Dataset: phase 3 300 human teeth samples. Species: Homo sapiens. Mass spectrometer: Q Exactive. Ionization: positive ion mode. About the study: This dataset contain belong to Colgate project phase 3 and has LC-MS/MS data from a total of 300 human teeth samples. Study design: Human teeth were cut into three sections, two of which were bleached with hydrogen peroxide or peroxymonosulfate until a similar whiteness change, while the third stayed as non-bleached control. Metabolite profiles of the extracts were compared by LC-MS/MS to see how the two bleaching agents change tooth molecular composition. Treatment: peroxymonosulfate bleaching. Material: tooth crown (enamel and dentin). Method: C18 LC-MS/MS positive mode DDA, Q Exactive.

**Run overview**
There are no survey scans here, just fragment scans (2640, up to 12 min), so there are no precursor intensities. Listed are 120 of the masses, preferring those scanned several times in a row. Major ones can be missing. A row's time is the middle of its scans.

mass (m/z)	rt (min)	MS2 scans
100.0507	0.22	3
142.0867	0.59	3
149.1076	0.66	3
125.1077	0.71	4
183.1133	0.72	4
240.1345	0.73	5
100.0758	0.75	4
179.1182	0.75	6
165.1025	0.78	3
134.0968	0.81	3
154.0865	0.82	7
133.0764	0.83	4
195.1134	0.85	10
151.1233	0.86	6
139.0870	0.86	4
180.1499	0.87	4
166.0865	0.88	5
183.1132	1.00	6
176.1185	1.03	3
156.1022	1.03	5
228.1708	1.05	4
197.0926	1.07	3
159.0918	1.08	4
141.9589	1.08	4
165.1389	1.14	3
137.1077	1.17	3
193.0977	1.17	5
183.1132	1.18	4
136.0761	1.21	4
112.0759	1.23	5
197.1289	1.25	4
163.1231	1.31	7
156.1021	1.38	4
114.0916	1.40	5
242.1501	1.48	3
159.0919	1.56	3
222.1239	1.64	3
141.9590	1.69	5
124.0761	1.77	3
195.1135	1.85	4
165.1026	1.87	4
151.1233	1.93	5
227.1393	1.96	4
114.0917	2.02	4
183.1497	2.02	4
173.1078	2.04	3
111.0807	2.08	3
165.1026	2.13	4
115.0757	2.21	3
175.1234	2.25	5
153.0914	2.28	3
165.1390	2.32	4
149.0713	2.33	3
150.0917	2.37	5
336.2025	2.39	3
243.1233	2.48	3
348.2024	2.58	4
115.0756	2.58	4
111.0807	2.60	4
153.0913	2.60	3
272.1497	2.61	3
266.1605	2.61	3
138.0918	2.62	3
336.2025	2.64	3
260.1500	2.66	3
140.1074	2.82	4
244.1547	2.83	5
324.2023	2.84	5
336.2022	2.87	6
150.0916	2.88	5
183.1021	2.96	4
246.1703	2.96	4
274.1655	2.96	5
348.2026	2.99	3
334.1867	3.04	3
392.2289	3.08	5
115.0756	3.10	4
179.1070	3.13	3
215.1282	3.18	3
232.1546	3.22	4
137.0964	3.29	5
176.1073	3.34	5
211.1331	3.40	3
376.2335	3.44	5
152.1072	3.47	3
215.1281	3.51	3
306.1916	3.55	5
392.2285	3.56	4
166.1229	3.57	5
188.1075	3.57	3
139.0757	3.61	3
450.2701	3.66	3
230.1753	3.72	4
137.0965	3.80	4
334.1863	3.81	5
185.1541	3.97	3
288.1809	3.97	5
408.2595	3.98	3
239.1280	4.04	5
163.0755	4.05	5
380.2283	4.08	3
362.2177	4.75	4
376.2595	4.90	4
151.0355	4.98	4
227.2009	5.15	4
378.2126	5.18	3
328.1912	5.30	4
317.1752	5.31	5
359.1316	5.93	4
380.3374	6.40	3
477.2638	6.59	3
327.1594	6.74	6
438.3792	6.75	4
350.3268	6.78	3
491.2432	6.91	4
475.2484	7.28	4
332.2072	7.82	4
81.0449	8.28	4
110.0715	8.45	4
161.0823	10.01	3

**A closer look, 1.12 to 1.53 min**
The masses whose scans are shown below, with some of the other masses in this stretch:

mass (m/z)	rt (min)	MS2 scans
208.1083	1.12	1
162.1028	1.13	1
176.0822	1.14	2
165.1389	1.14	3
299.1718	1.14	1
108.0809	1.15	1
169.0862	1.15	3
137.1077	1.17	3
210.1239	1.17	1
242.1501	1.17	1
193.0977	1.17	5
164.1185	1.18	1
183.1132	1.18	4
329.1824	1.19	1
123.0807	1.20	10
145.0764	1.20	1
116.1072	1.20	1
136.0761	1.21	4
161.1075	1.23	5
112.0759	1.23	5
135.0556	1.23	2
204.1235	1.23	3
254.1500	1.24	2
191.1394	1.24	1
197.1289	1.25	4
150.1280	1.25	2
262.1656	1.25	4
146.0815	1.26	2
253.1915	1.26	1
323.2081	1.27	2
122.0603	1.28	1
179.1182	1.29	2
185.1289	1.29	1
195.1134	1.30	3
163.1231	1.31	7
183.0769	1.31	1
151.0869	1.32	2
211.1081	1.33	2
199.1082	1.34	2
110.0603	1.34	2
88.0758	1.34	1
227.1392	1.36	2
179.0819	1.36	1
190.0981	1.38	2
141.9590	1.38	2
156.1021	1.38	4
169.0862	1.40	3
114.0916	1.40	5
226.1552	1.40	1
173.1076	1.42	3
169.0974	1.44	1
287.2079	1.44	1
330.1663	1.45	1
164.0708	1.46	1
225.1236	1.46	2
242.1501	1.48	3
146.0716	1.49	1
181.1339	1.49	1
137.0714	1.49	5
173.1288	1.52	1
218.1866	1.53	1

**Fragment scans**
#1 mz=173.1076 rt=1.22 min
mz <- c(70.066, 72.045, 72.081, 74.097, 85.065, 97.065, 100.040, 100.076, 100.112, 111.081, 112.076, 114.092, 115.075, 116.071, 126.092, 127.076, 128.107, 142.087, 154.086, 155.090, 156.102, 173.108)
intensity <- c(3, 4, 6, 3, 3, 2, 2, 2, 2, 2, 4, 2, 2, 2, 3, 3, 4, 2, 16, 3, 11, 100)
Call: Best ion formula, uncertain: C11H13N2+. The call may need more than this one scan.

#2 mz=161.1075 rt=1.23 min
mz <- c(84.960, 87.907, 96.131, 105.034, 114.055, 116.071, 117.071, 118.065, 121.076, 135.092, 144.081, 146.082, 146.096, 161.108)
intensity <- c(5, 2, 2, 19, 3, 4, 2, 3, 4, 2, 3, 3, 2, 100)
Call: Best ion formula, uncertain: C10H13N2+. This scan alone may not settle the call.

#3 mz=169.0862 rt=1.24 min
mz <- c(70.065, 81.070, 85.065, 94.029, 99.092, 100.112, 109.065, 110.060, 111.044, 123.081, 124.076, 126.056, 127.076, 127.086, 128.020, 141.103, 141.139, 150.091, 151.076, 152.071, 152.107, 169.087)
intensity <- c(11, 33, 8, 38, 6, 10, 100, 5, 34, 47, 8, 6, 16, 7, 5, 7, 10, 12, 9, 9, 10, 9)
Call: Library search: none. No formula scored well. Losses from the precursor: C2H2O to 127.076, C2H4O2 to 109.065. By mass alone: 127.076 C7H11O2+, 111.044 C6H7O2+, 109.065 C7H9O+, 94.029 C5H4NO+, 81.070 C6H9+.

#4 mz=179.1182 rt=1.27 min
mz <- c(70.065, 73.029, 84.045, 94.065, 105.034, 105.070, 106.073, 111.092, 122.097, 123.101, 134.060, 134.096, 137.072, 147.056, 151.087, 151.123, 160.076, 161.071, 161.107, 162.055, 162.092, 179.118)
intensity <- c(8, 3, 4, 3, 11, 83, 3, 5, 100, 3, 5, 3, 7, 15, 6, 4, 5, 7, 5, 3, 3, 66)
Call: The ion is C10H15N2O+. (p = 1.00) Class: Carboxylic acids and derivatives.

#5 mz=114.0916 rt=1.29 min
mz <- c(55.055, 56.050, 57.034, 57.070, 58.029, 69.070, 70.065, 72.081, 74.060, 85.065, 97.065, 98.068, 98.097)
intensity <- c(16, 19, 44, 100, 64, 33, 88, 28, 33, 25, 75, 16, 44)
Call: The ion is C6H12NO+. Possibly formed in the source. (p = 1.00)

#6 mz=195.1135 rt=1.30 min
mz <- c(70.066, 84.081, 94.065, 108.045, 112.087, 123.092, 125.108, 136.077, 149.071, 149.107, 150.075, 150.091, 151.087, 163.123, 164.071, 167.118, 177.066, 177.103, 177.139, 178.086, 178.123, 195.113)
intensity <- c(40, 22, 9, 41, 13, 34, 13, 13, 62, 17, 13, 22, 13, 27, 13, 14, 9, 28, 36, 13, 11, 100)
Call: The ion is C10H15N2O2+. (p = 0.94).
Structure candidates for C10H14N2O2 [M+H]+, most likely first: O=C1C2CCCN2C(=O)C2CCCN12: 0.14; Laccarin, CC(O)=C1C(O)=NC2C1=NCCC2C: 0.05; other: 0.81

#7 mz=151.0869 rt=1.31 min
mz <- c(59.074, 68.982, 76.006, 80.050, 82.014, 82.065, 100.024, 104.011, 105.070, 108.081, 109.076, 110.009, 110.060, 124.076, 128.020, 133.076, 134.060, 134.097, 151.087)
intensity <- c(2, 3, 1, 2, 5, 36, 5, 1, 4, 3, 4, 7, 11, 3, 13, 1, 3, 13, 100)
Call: The ion is C8H11N2O+. (p = 1.00)

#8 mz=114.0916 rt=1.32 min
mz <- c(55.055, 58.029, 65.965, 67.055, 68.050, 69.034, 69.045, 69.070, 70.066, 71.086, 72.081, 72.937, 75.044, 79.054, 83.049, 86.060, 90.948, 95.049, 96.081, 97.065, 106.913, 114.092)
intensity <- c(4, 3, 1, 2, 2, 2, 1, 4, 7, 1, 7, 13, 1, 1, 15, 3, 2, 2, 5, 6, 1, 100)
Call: The ion is C6H12NO+. Possibly formed in the source. (p = 1.00)

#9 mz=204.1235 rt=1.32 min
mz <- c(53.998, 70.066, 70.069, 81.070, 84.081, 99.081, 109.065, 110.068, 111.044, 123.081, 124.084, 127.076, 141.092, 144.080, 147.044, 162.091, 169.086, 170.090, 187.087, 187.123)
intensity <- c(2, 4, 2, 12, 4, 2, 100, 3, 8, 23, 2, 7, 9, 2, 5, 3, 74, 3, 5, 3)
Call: Ion C9H18NO4+, likely [M+NH4]+ of C9H14O4; structure open. (p = 0.97). Class: Lactones.
Structure candidates for C9H14O4 [M+NH4]+, most likely first: 3-(2,2-dimethyl-5-oxooxolan-3-yl)propanoic acid, CC1(C)OC(=O)CC1CCC(=O)O: 0.06; 3-hydroxy-5,5-dimethyl-3-(2-oxopropyl)oxolan-2-one, CC(=O)CC1(O)CC(C)(C)OC1=O: 0.04; other: 0.90

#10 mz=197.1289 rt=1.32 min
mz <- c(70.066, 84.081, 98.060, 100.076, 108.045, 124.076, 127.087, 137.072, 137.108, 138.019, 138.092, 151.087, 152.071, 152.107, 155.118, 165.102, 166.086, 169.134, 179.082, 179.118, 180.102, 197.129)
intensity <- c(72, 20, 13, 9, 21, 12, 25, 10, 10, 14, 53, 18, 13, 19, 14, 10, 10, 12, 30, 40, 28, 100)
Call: The ion is C10H17N2O2+. (p = 0.99)

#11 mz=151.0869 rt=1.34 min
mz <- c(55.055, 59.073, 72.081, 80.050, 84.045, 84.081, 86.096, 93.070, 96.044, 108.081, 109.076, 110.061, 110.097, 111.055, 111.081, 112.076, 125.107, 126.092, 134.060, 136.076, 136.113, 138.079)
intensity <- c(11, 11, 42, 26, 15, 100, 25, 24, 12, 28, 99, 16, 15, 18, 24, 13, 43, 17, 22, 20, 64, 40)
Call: The ion is C8H11N2O+. (p = 0.99).
Structure candidates for C8H10N2O [M+H]+, most likely first: 4`-Aminoacetanilide, CC(=O)Nc1ccc(N)cc1: 0.27; 3-Aminoacetanilide, CC(=O)Nc1cccc(N)c1: 0.03; other: 0.70

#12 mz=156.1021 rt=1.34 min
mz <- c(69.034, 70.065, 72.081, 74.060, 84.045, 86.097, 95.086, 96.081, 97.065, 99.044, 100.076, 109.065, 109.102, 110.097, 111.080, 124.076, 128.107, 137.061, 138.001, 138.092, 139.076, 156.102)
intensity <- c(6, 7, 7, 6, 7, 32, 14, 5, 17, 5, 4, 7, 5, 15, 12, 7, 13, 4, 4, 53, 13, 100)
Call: The ion is C8H14NO2+. (p = 1.00)

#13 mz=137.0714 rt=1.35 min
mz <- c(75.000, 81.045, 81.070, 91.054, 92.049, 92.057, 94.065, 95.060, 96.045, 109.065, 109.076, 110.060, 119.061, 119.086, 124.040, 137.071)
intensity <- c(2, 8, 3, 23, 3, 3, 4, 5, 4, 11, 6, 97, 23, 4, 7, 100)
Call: The ion is C7H9N2O+. (p = 1.00)

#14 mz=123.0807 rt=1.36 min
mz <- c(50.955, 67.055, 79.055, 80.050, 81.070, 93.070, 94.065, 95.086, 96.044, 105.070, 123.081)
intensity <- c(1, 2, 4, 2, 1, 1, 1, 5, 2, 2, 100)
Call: The ion is C8H11O+. (p = 1.00)

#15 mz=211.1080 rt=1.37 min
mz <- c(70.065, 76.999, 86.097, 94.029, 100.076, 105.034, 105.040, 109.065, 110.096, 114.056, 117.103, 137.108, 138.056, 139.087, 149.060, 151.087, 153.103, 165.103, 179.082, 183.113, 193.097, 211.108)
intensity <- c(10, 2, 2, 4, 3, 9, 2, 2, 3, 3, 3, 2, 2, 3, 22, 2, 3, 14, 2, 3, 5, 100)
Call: Ion C10H15N2O3+, likely [M+H]+ of C10H14N2O3; structure open. (p = 0.75).
Structure candidates for C10H14N2O3 [M+H]+, most likely first: Cyclic-Pro-hyp, O=C1C2CC(O)CN2C(=O)C2CCCN12: 0.04; 3-methyl-2-(1H-pyrrole-2-carbonylamino)butanoic acid, CC(C)C(NC(=O)c1ccc[nH]1)C(=O)O: 0.04; Pelopurin A, O=C1C2CCCN2C(=O)C2(O)CCCN12: 0.03; other: 0.89

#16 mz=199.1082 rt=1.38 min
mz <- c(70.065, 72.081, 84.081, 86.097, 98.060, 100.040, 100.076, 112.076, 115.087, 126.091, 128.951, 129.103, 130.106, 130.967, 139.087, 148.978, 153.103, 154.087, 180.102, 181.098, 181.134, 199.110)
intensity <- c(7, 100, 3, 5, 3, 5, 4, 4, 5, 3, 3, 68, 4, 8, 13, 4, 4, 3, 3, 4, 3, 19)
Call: The ion is C9H15N2O3+. (p = 1.00) Class: Carboxylic acids and derivatives.

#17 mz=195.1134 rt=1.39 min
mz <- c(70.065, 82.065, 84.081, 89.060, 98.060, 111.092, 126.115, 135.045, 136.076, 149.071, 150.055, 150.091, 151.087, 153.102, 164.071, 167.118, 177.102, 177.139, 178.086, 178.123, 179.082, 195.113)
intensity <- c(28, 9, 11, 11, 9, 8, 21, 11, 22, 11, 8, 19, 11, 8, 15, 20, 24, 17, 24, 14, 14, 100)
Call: Ion C10H15N2O2+, likely [M+H]+ of C10H14N2O2; structure open. (p = 0.83)

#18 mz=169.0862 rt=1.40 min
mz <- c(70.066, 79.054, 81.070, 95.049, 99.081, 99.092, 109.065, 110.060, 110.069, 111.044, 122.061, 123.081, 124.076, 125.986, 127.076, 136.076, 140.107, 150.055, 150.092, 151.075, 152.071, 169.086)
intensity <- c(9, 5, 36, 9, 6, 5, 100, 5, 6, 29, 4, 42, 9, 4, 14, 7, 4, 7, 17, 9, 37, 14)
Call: Ion C9H13O3+, likely [M+H]+ of C9H12O3; structure open. (p = 0.92).
Structure candidates for C9H12O3 [M+H]+, most likely first: 3-methyl-2-(3-oxobutyl)-2H-furan-5-one, CC(=O)CCC1OC(=O)C=C1C: 0.22; 3,5-dimethyl-5-(2-oxopropyl)furan-2-one, CC(=O)CC1(C)C=C(C)C(=O)O1: 0.10; CC(=O)CCC1=C(C)COC1=O (in silico): 0.05; other: 0.63

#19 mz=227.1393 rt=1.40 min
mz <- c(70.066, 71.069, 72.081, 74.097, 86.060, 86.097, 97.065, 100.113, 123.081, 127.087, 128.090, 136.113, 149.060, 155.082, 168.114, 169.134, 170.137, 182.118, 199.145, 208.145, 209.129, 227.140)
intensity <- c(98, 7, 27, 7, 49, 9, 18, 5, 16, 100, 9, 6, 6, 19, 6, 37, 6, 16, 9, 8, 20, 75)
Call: Ion C11H19N2O3+, likely [M+H]+ of C11H18N2O3; structure open. (p = 0.90) Class: Carboxylic acids and derivatives.

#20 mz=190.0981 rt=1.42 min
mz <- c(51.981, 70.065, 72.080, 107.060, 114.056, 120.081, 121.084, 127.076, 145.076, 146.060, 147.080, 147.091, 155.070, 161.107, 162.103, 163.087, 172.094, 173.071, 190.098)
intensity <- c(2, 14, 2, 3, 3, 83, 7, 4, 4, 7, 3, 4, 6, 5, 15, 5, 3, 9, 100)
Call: The ion is C10H12N3O+. (p = 0.90)

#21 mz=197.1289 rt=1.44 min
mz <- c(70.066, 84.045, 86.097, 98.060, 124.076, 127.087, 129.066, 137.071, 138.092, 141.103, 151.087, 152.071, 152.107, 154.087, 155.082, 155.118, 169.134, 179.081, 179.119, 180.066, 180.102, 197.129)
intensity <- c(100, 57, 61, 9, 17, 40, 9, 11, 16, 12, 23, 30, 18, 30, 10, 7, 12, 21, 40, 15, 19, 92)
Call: The ion is C10H17N2O2+. (p = 0.99)

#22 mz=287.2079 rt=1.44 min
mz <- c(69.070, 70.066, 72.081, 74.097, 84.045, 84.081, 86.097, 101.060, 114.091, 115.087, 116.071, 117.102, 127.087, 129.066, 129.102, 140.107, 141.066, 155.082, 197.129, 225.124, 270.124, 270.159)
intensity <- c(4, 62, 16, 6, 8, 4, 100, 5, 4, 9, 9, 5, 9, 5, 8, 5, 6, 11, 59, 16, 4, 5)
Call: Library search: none. Candidate ion formulas, none certain: C13H27N4O3+, score 0.60. Top candidate: [M+H]+ of C13H26N4O3. By mass alone: 127.087 C6H11N2O+, 115.087 C5H11N2O+, 86.097 C5H12N+, 72.081 C4H10N+, 70.066 C4H8N+. Possible markers: 86.097 (leucine or isoleucine immonium), 70.066 (proline immonium).

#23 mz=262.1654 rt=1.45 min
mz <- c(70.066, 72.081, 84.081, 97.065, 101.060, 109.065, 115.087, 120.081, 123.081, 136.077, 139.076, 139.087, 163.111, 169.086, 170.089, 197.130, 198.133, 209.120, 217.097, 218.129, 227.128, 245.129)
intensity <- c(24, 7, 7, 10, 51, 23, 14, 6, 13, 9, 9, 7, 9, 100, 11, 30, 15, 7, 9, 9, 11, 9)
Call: Best ion formula, uncertain: C12H24NO5+. (p = 0.62)

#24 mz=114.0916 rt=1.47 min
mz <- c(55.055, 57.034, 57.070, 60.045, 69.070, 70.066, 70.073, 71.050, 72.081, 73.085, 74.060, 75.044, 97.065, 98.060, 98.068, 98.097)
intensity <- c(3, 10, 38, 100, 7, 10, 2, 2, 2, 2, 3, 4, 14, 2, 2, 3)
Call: The ion is C6H12NO+. (p = 1.00)

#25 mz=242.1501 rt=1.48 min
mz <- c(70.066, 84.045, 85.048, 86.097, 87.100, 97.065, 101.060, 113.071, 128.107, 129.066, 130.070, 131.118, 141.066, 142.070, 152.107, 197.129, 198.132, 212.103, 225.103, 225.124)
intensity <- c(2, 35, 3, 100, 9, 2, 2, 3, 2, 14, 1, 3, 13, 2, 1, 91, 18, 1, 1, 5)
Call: [M+H]+ of C11H19N3O3; a weak lead is CC(C)CC1NC(=O)C(CCC(N)=O)NC1=O or something close to it. (p = 0.51)

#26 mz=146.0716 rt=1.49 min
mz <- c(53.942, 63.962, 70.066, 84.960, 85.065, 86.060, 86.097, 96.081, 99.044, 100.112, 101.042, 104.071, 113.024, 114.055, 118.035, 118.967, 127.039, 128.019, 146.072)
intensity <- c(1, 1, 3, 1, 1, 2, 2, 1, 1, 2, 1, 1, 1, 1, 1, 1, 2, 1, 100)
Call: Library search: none. No formula scored well. By mass alone: 96.081 C6H10N+, 86.097 C5H12N+, 70.066 C4H8N+. Possible markers: 86.097 (leucine or isoleucine immonium), 70.066 (proline immonium).

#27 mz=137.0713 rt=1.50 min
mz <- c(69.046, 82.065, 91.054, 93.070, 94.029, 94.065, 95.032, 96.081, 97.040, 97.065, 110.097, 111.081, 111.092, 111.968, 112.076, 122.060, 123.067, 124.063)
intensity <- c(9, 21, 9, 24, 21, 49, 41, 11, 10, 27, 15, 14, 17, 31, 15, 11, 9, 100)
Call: Best ion formula, uncertain: C7H9N2O+. (p = 0.61)

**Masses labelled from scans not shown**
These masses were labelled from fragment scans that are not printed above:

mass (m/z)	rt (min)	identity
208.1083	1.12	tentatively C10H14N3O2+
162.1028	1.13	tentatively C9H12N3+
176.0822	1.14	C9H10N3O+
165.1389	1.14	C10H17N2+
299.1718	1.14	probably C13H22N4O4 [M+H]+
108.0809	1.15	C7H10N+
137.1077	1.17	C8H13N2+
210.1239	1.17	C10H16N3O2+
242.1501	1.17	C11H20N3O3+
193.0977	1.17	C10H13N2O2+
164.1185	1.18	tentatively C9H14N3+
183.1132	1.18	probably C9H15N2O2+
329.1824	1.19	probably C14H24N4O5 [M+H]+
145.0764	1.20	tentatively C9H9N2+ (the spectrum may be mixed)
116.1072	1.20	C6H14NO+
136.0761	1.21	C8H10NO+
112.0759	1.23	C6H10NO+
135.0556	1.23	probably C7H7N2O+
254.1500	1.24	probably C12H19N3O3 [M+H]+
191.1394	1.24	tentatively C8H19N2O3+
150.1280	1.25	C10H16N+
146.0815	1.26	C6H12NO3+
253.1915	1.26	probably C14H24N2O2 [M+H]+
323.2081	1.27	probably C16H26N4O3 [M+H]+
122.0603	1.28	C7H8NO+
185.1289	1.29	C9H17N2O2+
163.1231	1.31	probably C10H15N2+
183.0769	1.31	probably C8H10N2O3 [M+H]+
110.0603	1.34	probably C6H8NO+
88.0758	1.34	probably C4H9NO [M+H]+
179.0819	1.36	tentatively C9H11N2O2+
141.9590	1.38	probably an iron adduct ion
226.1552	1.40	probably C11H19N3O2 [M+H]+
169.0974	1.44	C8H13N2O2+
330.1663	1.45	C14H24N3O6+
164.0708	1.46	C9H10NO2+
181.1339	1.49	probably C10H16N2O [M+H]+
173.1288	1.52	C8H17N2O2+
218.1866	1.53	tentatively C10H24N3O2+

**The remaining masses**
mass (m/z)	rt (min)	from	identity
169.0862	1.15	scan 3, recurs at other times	no label (perhaps background, or a peak's tail)
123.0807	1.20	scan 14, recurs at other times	C8H11O+ (perhaps background, or a peak's tail)
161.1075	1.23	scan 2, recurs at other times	tentatively C10H13N2+ (perhaps background, or a peak's tail)
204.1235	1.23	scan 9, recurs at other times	probably C9H14O4 [M+NH4]+ (perhaps background, or a peak's tail)
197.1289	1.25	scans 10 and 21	C10H17N2O2+
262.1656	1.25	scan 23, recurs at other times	tentatively C12H24NO5+ (perhaps background, or a peak's tail)
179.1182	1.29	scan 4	C10H15N2O+
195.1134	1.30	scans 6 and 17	probably C10H14N2O2 [M+H]+
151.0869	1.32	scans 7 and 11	C8H11N2O+
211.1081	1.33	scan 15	probably C10H14N2O3 [M+H]+
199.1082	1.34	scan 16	C9H15N2O3+
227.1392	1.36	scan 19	probably C11H18N2O3 [M+H]+
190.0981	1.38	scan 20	C10H12N3O+
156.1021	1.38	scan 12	C8H14NO2+
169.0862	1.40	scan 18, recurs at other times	probably C9H12O3 [M+H]+ (perhaps background, or a peak's tail)
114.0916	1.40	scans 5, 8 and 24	C6H12NO+
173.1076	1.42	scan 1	tentatively C11H13N2+
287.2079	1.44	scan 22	no label
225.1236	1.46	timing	probably [M+H-NH3]+ of the molecule that gives 242.1501 (tentatively CC(C)CC1NC(=O)C(CCC(N)=O)NC1=O or an isomer)
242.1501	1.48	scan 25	tentatively CC(C)CC1NC(=O)C(CCC(N)=O)NC1=O or an isomer, C11H19N3O3 [M+H]+
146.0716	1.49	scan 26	no label
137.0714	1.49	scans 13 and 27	C7H9N2O+

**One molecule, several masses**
- At 1.48 min, 2 masses probably come from one molecule, tentatively CC(C)CC1NC(=O)C(CCC(N)=O)NC1=O or an isomer (C11H19N3O3): 242.1501 [M+H]+ and 225.1236 [M+H-NH3]+.